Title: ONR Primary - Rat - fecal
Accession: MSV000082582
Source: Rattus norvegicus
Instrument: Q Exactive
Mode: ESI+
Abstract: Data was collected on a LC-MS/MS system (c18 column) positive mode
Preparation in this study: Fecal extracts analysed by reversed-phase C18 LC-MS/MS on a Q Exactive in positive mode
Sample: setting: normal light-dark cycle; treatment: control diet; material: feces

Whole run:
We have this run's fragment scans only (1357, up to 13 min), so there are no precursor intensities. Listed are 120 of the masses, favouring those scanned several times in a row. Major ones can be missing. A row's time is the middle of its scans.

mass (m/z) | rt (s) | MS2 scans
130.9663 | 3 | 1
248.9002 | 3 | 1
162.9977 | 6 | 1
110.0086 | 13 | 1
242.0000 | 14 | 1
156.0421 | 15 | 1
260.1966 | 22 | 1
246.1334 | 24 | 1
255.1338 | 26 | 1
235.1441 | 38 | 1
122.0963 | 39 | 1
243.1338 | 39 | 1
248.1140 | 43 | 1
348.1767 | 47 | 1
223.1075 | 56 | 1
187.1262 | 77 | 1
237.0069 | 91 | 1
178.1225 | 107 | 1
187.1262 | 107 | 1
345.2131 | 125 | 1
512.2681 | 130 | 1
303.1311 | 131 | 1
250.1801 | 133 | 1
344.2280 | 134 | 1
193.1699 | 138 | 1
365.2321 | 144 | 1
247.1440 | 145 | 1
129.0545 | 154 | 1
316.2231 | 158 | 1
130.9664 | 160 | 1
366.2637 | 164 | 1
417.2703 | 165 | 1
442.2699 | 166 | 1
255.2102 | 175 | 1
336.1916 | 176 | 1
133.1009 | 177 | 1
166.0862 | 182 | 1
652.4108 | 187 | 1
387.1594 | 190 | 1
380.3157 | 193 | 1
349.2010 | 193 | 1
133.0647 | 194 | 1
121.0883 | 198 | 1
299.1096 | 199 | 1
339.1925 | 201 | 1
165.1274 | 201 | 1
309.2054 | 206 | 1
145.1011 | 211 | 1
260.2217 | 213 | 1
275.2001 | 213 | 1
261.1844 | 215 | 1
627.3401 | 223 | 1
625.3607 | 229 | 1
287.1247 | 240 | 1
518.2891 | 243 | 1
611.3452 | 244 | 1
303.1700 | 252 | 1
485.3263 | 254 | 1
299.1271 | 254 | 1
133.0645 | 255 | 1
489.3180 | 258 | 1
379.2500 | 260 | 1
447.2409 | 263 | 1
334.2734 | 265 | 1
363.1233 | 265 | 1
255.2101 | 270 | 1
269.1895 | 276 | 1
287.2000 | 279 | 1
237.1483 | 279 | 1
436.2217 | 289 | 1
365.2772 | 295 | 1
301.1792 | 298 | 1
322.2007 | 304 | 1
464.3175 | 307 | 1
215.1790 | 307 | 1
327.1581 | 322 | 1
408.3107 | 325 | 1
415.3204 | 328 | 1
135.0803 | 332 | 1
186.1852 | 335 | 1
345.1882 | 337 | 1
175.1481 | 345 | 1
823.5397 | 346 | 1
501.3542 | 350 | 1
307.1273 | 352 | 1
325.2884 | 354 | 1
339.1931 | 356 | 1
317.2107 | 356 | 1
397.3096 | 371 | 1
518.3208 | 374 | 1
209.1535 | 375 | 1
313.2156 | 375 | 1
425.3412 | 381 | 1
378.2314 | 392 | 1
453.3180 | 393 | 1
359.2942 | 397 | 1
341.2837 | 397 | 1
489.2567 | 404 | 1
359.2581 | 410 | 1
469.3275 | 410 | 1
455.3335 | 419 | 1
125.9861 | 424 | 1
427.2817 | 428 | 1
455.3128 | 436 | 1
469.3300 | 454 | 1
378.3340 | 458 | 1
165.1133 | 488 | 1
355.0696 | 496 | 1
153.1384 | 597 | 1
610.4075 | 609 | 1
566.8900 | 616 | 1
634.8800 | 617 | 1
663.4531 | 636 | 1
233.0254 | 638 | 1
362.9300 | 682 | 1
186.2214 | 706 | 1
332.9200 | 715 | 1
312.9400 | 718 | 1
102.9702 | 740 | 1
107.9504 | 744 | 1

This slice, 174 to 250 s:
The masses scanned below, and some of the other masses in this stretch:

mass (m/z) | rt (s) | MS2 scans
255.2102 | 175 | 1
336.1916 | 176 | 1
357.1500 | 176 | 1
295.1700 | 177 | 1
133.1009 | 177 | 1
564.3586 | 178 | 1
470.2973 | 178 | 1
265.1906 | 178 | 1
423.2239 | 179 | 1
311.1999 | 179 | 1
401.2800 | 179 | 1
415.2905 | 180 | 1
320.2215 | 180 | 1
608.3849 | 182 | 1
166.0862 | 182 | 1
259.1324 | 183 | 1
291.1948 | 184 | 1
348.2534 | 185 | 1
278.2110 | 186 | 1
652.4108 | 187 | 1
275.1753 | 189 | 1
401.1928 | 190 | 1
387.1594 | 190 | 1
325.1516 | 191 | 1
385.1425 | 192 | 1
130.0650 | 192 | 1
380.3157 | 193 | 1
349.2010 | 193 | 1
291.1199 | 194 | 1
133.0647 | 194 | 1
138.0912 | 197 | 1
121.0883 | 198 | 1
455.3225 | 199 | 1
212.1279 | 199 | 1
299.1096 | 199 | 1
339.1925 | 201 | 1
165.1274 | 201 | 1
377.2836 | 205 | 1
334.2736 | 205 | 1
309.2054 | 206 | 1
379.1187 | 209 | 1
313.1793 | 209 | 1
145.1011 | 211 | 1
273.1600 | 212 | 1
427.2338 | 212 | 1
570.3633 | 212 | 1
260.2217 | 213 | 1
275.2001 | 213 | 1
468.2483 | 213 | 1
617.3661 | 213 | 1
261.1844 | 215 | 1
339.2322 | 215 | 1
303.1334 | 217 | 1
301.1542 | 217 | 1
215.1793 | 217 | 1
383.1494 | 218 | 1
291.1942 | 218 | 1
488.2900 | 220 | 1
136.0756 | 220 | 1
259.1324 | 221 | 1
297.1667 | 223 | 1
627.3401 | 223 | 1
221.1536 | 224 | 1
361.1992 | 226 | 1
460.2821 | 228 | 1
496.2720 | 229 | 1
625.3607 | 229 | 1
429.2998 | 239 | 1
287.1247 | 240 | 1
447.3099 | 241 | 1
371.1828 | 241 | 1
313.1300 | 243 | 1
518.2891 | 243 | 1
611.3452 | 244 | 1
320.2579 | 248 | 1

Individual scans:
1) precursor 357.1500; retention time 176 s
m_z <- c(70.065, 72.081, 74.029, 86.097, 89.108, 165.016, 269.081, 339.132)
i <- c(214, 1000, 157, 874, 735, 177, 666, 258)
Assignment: Fragments with one fitting formula: 89.108 C4H13N2+, 86.097 C5H12N+, 72.081 C4H10N+, 70.065 C4H8N+. Possible markers: 86.097 (leucine or isoleucine immonium), 70.065 (proline immonium). Formula: undetermined. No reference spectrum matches.

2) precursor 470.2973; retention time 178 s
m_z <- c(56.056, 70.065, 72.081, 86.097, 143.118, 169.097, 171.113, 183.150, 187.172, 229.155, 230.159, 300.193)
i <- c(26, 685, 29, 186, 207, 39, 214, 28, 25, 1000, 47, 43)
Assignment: Likely formula C22H39N5O6 ([M+H]+, ion C22H40N5O6+). (p = 0.98).
Annotated peaks:
m/z 70.065 C4H8N+
m/z 86.097 C5H12N+
m/z 143.118 C7H15N2O+
m/z 171.113 C8H15N2O2+
m/z 229.155 C11H21N2O3+
m/z 300.193 C14H26N3O4+

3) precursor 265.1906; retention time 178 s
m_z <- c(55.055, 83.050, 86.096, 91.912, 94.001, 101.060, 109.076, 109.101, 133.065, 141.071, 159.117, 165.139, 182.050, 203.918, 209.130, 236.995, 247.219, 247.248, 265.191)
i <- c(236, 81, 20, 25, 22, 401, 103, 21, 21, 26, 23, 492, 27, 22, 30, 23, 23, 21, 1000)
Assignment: Best ion formula, uncertain: C15H25N2O2+. (p = 0.63).
Annotated peaks:
m/z 55.055 C4H7+
m/z 83.050 C5H7O+
m/z 86.096 C5H12N+
m/z 101.060 C5H9O2+
m/z 109.076 C6H9N2+
m/z 109.101 C8H13+
m/z 133.065 C9H9O+
m/z 159.117 C12H15+
m/z 165.139 C10H17N2+
m/z 265.191 C15H25N2O2+ (precursor)

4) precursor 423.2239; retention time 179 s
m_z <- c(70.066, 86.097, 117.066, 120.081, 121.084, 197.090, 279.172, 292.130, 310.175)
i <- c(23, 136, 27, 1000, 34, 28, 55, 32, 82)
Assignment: Likely formula C20H30N4O6 ([M+H]+, ion C20H31N4O6+). (p = 0.84). Class: Polypeptides. This scan alone may not settle the call.
Annotated peaks:
m/z 86.097 C5H12N+
m/z 120.081 C8H10N+

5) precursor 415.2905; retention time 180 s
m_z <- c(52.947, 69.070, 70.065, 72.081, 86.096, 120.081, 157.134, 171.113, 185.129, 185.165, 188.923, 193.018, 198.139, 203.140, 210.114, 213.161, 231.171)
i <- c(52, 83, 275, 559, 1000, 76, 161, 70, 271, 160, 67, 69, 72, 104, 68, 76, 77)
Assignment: Likely formula C20H38N4O5 ([M+H]+, ion C20H39N4O5+). (p = 0.95). Class: Polypeptides.
Annotated peaks:
m/z 69.070 C5H9+
m/z 70.065 C4H8N+
m/z 72.081 C4H10N+
m/z 86.096 C5H12N+
m/z 120.081 C8H10N+
m/z 157.134 C8H17N2O+
m/z 171.113 C8H15N2O2+
m/z 185.129 C9H17N2O2+
m/z 185.165 C10H21N2O+
m/z 203.140 C9H19N2O3+
m/z 231.171 C11H23N2O3+
Structure candidates for C20H38N4O5 [M+H]+, most likely first:
0.07 CCC(C)C(NC(=O)C(NC(=O)C(NC(=O)C(C)N)C(C)CC)C(C)C)C(=O)O (in silico)
0.03 CCC(C)C(NC(=O)C(C)N)C(=O)NC(C(=O)NC(CC(C)C)C(=O)O)C(C)C (in silico)
0.90 none of these

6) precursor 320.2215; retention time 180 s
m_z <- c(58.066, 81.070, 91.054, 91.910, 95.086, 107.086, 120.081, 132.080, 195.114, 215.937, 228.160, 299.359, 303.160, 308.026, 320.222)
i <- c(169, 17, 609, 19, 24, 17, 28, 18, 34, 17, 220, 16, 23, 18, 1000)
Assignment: Ion formula C19H30NO3+; adduct and structure open. (p = 0.99).
Annotated peaks:
m/z 58.066 C3H8N+
m/z 91.054 C7H7+
m/z 120.081 C8H10N+
m/z 228.160 C12H22NO3+ (loss of C7H8)
m/z 320.222 C19H30NO3+ (precursor)

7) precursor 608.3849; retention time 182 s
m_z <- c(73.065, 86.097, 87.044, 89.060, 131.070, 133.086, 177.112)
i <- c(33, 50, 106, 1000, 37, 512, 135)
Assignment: Ion formula C26H58NO14+; adduct and structure open. (p = 0.99).
Annotated peaks:
m/z 87.044 C4H7O2+
m/z 89.060 C4H9O2+
m/z 133.086 C6H13O3+
m/z 177.112 C8H17O4+

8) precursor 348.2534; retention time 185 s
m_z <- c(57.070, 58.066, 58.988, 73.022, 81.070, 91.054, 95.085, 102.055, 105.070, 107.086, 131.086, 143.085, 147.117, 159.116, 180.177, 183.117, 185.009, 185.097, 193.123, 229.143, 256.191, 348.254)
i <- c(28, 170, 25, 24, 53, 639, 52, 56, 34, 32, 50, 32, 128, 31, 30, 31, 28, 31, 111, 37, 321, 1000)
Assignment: Ion formula C21H34NO3+; adduct and structure open. (p = 1.00).
Annotated peaks:
m/z 57.070 C4H9+
m/z 58.066 C3H8N+
m/z 81.070 C6H9+
m/z 91.054 C7H7+
m/z 95.085 C7H11+
m/z 102.055 C4H8NO2+
m/z 105.070 C8H9+
m/z 107.086 C8H11+
m/z 131.086 C10H11+
m/z 143.085 C11H11+
m/z 147.117 C11H15+
m/z 183.117 C14H15+
m/z 185.097 C13H13O+
m/z 193.123 C12H17O2+
m/z 256.191 C14H26NO3+ (loss of C7H8)
m/z 348.254 C21H34NO3+ (precursor)

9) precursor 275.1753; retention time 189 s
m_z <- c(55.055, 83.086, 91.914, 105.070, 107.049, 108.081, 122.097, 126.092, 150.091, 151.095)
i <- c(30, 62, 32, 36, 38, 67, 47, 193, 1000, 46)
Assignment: Likely formula C16H22N2O2 ([M+H]+, ion C16H23N2O2+). (p = 0.72).
Annotated peaks:
m/z 83.086 C6H11+
m/z 108.081 C7H10N+
m/z 122.097 C8H12N+
m/z 126.092 C7H12NO+
m/z 150.091 C9H12NO+

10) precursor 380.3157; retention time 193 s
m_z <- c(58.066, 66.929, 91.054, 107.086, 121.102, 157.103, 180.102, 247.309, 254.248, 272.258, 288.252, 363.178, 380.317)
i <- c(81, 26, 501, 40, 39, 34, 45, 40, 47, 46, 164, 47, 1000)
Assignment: Ion formula C23H42NO3+; adduct and structure open. (p = 1.00).
Annotated peaks:
m/z 58.066 C3H8N+
m/z 91.054 C7H7+
m/z 107.086 C8H11+
m/z 121.102 C9H13+
m/z 180.102 C10H14NO2+
m/z 254.248 C16H32NO+
m/z 272.258 C16H34NO2+
m/z 288.252 C16H34NO3+ (loss of C7H8)
m/z 380.317 C23H42NO3+ (precursor)

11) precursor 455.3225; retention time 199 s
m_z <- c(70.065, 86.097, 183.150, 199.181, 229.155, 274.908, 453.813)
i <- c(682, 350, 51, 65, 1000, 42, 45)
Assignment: Likely formula C23H42N4O5 ([M+H]+, ion C23H43N4O5+). (p = 0.98).
Annotated peaks:
m/z 70.065 C4H8N+
m/z 86.097 C5H12N+
m/z 183.150 C10H19N2O+
m/z 199.181 C11H23N2O+
m/z 229.155 C11H21N2O3+

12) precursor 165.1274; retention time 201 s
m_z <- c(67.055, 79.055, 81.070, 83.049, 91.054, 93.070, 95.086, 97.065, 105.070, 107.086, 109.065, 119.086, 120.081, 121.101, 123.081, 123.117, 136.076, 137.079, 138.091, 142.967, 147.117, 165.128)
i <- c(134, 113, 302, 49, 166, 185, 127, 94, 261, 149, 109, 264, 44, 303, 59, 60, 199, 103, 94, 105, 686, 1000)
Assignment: Ion formula C11H17O+; adduct and structure open. (p = 1.00).
Annotated peaks:
m/z 67.055 C5H7+ (loss of C6H10O)
m/z 79.055 C6H7+ (loss of C5H10O)
m/z 81.070 C6H9+ (loss of C5H8O)
m/z 83.049 C5H7O+ (loss of C6H10)
m/z 91.054 C7H7+ (loss of C4H10O)
m/z 93.070 C7H9+ (loss of C4H8O)
m/z 95.086 C7H11+ (loss of C4H6O)
m/z 97.065 C6H9O+ (loss of C5H8)
m/z 105.070 C8H9+ (loss of C3H8O)
m/z 107.086 C8H11+ (loss of C3H6O)
m/z 109.065 C7H9O+ (loss of C4H8)
m/z 119.086 C9H11+ (loss of C2H6O)
m/z 121.101 C9H13+ (loss of C2H4O)
m/z 123.081 C8H11O+ (loss of C3H6)
m/z 123.117 C9H15+ (loss of C2H2O)
m/z 147.117 C11H15+ (loss of H2O)
m/z 165.128 C11H17O+ (precursor)

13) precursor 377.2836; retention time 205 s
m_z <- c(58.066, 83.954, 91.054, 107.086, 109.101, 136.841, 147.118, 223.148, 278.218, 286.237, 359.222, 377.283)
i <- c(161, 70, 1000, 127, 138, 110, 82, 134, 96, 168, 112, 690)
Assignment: Likely formula C27H40O3 ([M+H-2H2O]+, ion C27H37O+). (p = 0.82). Class: Steroids and steroid derivatives. This scan alone may not settle the call.
Annotated peaks:
m/z 91.054 C7H7+
m/z 107.086 C8H11+
m/z 109.101 C8H13+
m/z 147.118 C11H15+
m/z 223.148 C17H19+
m/z 377.283 C27H37O+ (precursor)
Structure candidates for C27H40O3 [M+H-2H2O]+, most likely first:
0.32 Calcipotriol, C=C1C(=CC=C2CCCC3(C)C2CCC3C(C)C=CC(O)C2CC2)CC(O)CC1O
0.08 C=C1C(=CC=C2CCCC3(C)C(C(C)CC=CC(C)(C)O)=CCC23)CC(O)CC1O
0.06 CC(C=CC(O)C1CC1)C1CCC2C3=CC=C4CC(O)CC(O)C4(C)C3CCC21C
0.05 CC(=O)C1CCC2C3=CC=C4CC(OC(=O)CCC(C)C)CCC4(C)C3CCC12C
0.49 none of these

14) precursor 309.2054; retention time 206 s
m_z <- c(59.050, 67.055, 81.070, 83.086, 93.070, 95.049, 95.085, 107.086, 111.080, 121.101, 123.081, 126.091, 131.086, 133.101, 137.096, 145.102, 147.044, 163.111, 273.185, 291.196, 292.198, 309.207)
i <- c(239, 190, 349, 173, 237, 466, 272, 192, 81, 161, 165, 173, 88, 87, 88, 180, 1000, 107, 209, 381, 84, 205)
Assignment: Ion formula C18H29O4+; adduct and structure open. (p = 1.00).
Annotated peaks:
m/z 59.050 C3H7O+
m/z 67.055 C5H7+
m/z 81.070 C6H9+
m/z 83.086 C6H11+
m/z 93.070 C7H9+
m/z 95.049 C6H7O+
m/z 95.085 C7H11+
m/z 107.086 C8H11+
m/z 111.080 C7H11O+
m/z 121.101 C9H13+
m/z 123.081 C8H11O+
m/z 131.086 C10H11+
m/z 133.101 C10H13+
m/z 137.096 C9H13O+
m/z 145.102 C11H13+
m/z 147.044 C9H7O2+
m/z 163.111 C11H15O+
m/z 273.185 C18H25O2+ (loss of 2 H2O)
m/z 291.196 C18H27O3+ (loss of H2O)
m/z 309.207 C18H29O4+ (precursor)

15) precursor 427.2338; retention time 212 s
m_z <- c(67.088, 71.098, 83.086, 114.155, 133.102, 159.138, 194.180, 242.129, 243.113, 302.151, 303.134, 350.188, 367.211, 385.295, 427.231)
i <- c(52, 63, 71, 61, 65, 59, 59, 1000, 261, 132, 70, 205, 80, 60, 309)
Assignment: Fragments with one fitting formula: 159.138 C9H19O2+, 133.102 C10H13+, 83.086 C6H11+. Tentative formulas, best first: C23H31N4O4+, score 0.34. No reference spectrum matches.

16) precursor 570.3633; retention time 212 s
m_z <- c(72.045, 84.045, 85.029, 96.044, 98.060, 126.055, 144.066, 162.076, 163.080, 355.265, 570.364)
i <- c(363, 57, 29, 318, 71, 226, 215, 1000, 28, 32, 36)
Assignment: Likely formula C30H51NO9 ([M+H]+, ion C30H52NO9+). (p = 0.96).
Annotated peaks:
m/z 72.045 C3H6NO+
m/z 84.045 C4H6NO+
m/z 96.044 C5H6NO+
m/z 98.060 C5H8NO+
m/z 126.055 C6H8NO2+
m/z 144.066 C6H10NO3+
m/z 162.076 C6H12NO4+
m/z 570.364 C30H52NO9+ (precursor)

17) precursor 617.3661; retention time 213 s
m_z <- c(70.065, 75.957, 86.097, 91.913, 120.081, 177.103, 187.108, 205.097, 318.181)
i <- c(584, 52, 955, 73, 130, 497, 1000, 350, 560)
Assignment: Ion formula C31H49N6O7+; adduct and structure open. (p = 0.96).
Annotated peaks:
m/z 70.065 C4H8N+
m/z 86.097 C5H12N+
m/z 120.081 C8H10N+
m/z 177.103 C10H13N2O+
m/z 187.108 C8H15N2O3+
m/z 205.097 C11H13N2O2+
m/z 318.181 C17H24N3O3+

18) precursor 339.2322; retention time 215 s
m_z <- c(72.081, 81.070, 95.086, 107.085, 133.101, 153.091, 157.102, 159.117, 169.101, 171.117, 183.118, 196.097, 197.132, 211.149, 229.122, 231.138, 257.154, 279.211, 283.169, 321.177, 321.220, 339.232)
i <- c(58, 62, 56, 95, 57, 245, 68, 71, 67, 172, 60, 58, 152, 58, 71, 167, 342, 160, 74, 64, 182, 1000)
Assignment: Best ion formula, uncertain: C23H31O2+. (p = 0.78).
Annotated peaks:
m/z 81.070 C6H9+
m/z 95.086 C7H11+
m/z 107.085 C8H11+
m/z 133.101 C10H13+
m/z 153.091 C9H13O2+
m/z 157.102 C12H13+
m/z 159.117 C12H15+
m/z 169.101 C13H13+
m/z 171.117 C13H15+
m/z 183.118 C14H15+
m/z 197.132 C15H17+
m/z 211.149 C16H19+
m/z 229.122 C15H17O2+
m/z 231.138 C15H19O2+
m/z 257.154 C17H21O2+ (loss of C6H10)
m/z 279.211 C21H27+ (loss of C2H4O2)
m/z 283.169 C19H23O2+ (loss of C4H8)
m/z 321.220 C23H29O+ (loss of H2O)
m/z 339.232 C23H31O2+ (precursor)

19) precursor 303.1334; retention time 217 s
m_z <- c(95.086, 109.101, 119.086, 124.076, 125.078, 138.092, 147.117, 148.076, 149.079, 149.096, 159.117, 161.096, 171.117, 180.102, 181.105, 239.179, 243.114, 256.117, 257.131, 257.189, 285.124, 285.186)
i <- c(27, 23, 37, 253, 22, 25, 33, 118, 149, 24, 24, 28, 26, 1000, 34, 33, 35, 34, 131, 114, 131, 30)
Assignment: Best ion formula, uncertain: C16H19N2O4+. The call may need more than this one scan. (p = 0.66).
Annotated peaks:
m/z 124.076 C7H10NO+
m/z 148.076 C9H10NO+
m/z 180.102 C10H14NO2+
m/z 285.124 C16H17N2O3+ (loss of H2O)

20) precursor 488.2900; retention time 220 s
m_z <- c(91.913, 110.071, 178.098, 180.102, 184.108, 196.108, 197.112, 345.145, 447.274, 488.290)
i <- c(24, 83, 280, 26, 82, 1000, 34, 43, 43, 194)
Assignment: Fragments with one fitting formula: 110.071 C5H8N3+. Tentative formulas, best first: C22H42N5O5S+, score 0.16. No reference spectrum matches.

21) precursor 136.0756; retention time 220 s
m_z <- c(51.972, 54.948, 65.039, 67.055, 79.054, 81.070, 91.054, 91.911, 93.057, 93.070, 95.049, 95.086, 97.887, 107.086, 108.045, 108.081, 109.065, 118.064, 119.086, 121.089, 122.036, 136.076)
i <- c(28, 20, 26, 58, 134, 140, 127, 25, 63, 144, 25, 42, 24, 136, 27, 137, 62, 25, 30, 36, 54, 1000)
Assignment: Ion formula C8H10NO+; adduct and structure open. (p = 1.00).
Annotated peaks:
m/z 65.039 C5H5+ (loss of C3H5NO)
m/z 67.055 C5H7+ (loss of C3H3NO)
m/z 79.054 C6H7+ (loss of C2H3NO)
m/z 81.070 C6H9+ (loss of C2HNO)
m/z 91.054 C7H7+ (loss of CH3NO)
m/z 93.057 C6H7N+•
m/z 93.070 C7H9+ (loss of HNCO)
m/z 95.049 C6H7O+ (loss of C2H3N)
m/z 108.045 C6H6NO+ (loss of C2H4)
m/z 108.081 C7H10N+ (loss of CO)
m/z 109.065 C7H9O+ (loss of HCN)
m/z 118.064 C8H8N+ (loss of H2O)
m/z 136.076 C8H10NO+ (precursor)

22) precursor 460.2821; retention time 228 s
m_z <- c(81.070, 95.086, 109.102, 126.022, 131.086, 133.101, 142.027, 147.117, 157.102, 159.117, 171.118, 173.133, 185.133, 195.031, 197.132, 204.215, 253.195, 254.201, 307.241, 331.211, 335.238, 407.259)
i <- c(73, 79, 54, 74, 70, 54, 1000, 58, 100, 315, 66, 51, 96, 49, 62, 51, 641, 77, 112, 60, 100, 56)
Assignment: Fragments with one fitting formula: 173.133 C13H17+, 159.117 C12H15+, 157.102 C12H13+, 147.117 C11H15+, 133.101 C10H13+, 131.086 C10H11+, 95.086 C7H11+, 81.070 C6H9+. Formula: undetermined. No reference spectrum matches.

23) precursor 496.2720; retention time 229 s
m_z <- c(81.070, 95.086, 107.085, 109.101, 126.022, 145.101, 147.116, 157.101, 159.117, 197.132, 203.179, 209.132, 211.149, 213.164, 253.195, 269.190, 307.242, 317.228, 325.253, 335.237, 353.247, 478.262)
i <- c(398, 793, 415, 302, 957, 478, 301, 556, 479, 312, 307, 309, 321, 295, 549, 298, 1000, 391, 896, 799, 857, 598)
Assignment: Ion formula C26H42NO6S+; adduct and structure open. (p = 1.00).
Annotated peaks:
m/z 81.070 C6H9+
m/z 95.086 C7H11+
m/z 107.085 C8H11+
m/z 109.101 C8H13+
m/z 126.022 C2H8NO3S+
m/z 145.101 C11H13+
m/z 147.116 C11H15+
m/z 157.101 C12H13+
m/z 159.117 C12H15+
m/z 197.132 C15H17+
m/z 203.179 C15H23+
m/z 209.132 C16H17+
m/z 211.149 C16H19+
m/z 213.164 C16H21+
m/z 253.195 C19H25+
m/z 269.190 C19H25O+
m/z 307.242 C23H31+
m/z 317.228 C24H29+
m/z 325.253 C23H33O+
m/z 335.237 C24H31O+
m/z 353.247 C24H33O2+
m/z 478.262 C26H40NO5S+ (loss of H2O)

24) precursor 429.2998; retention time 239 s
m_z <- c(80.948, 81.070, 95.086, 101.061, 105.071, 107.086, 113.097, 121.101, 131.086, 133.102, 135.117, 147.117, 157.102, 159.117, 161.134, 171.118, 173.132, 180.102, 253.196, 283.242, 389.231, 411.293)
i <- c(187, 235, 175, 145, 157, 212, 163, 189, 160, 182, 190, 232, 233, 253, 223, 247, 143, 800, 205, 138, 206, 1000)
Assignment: Ion formula C27H41O4+; adduct and structure open. (p = 1.00).
Annotated peaks:
m/z 81.070 C6H9+
m/z 95.086 C7H11+
m/z 101.061 C5H9O2+
m/z 105.071 C8H9+
m/z 107.086 C8H11+
m/z 113.097 C7H13O+
m/z 121.101 C9H13+
m/z 131.086 C10H11+
m/z 133.102 C10H13+
m/z 135.117 C10H15+
m/z 147.117 C11H15+
m/z 157.102 C12H13+
m/z 159.117 C12H15+
m/z 171.118 C13H15+
m/z 173.132 C13H17+
m/z 253.196 C19H25+
m/z 283.242 C21H31+

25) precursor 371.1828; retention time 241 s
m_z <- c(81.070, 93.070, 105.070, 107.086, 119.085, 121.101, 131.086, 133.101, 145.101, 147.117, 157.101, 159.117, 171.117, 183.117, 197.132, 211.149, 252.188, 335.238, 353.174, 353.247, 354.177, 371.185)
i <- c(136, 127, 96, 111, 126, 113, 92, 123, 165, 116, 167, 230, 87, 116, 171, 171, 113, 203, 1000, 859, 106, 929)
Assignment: Likely formula C20H28O5 ([M+Na]+, ion C20H28NaO5+). (p = 0.92).
Annotated peaks:
m/z 81.070 C6H9+
m/z 93.070 C7H9+
m/z 105.070 C8H9+
m/z 107.086 C8H11+
m/z 119.085 C9H11+
m/z 121.101 C9H13+
m/z 131.086 C10H11+
m/z 133.101 C10H13+
m/z 145.101 C11H13+
m/z 147.117 C11H15+
m/z 157.101 C12H13+
m/z 159.117 C12H15+
m/z 171.117 C13H15+
m/z 183.117 C14H15+
m/z 197.132 C15H17+
m/z 211.149 C16H19+
m/z 252.188 C19H24+•
m/z 353.174 C20H26NaO4+ (loss of H2O)
m/z 371.185 C20H28NaO5+ (precursor)

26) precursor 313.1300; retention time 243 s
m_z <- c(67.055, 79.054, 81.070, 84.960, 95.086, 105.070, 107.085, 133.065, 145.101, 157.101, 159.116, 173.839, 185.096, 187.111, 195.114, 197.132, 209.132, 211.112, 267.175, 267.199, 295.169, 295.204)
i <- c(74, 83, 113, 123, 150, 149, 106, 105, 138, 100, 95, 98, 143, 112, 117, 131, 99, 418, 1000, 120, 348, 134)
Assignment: Fragments with one fitting formula: 159.116 C12H15+, 157.101 C12H13+, 145.101 C11H13+, 107.085 C8H11+, 105.070 C8H9+, 95.086 C7H11+, 81.070 C6H9+, 79.054 C6H7+, 67.055 C5H7+. Formula: undetermined. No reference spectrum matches.

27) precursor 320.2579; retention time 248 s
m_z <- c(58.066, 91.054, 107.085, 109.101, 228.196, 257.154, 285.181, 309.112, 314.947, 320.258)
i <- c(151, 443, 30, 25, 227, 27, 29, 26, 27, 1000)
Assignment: Likely formula C20H34NO2 ([M]+, ion C20H34NO2+). (p = 0.93).
Annotated peaks:
m/z 58.066 C3H8N+
m/z 91.054 C7H7+
m/z 107.085 C8H11+
m/z 109.101 C8H13+
m/z 228.196 C13H26NO2+ (loss of C7H8)
m/z 320.258 C20H34NO2+ (precursor)
Structure candidates for C20H34NO2 [M]+, most likely first:
0.17 C[N+](C)(CCCCCCCCCCC(=O)O)Cc1ccccc1 (in silico)
0.83 none of these

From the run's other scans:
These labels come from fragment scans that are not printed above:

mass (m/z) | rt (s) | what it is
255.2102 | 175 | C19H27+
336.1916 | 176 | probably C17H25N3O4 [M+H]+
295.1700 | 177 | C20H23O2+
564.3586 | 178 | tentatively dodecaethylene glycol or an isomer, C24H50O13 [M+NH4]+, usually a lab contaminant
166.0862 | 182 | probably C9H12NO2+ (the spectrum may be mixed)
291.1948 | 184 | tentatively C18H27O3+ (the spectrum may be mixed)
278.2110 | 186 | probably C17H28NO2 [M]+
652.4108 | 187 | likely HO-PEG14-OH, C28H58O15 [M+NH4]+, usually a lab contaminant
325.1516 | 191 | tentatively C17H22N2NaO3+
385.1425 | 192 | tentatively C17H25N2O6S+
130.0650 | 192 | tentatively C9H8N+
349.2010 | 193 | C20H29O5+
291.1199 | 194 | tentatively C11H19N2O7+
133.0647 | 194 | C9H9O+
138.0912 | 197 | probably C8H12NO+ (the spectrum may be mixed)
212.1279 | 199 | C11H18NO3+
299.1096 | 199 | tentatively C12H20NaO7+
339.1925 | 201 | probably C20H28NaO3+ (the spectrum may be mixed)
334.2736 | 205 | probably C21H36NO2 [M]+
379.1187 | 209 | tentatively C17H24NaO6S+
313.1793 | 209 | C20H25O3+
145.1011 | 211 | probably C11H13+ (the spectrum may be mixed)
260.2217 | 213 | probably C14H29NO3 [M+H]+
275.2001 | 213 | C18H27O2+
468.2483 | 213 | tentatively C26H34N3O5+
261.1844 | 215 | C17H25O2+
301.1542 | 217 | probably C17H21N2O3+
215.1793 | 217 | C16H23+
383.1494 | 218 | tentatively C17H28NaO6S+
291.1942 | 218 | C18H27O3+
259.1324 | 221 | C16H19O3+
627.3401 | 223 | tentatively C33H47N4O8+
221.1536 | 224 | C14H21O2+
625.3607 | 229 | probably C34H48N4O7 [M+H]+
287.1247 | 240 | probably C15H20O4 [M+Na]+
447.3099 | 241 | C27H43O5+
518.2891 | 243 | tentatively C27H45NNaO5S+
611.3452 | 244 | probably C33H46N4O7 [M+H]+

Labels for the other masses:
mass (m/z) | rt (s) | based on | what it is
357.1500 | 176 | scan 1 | not assigned
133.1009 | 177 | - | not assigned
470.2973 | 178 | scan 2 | probably C22H39N5O6 [M+H]+
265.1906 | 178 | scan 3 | tentatively C15H25N2O2+
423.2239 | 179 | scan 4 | probably C20H30N4O6 [M+H]+
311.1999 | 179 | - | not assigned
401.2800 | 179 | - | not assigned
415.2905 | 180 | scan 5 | probably C20H38N4O5 [M+H]+
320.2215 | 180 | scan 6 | C19H30NO3+
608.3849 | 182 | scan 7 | C26H58NO14+
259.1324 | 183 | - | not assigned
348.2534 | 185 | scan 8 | C21H34NO3+
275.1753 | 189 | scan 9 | probably C16H22N2O2 [M+H]+
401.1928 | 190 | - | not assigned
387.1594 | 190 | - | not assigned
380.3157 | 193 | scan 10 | C23H42NO3+
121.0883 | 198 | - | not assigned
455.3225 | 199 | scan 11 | probably C23H42N4O5 [M+H]+
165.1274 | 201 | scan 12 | C11H17O+
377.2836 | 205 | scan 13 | probably C27H40O3 [M+H-2H2O]+
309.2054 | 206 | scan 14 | C18H29O4+
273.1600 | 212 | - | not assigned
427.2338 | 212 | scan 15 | not assigned
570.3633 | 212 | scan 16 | probably C30H51NO9 [M+H]+
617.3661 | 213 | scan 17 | C31H49N6O7+
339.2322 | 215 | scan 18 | tentatively C23H31O2+
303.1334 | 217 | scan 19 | tentatively C16H19N2O4+
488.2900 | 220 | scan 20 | not assigned
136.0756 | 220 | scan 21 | C8H10NO+
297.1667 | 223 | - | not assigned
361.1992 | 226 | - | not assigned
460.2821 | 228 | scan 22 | not assigned
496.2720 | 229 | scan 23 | C26H42NO6S+
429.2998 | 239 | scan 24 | C27H41O4+
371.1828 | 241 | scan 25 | probably C20H28O5 [M+Na]+
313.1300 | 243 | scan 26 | not assigned
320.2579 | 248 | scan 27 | probably C20H34NO2 [M]+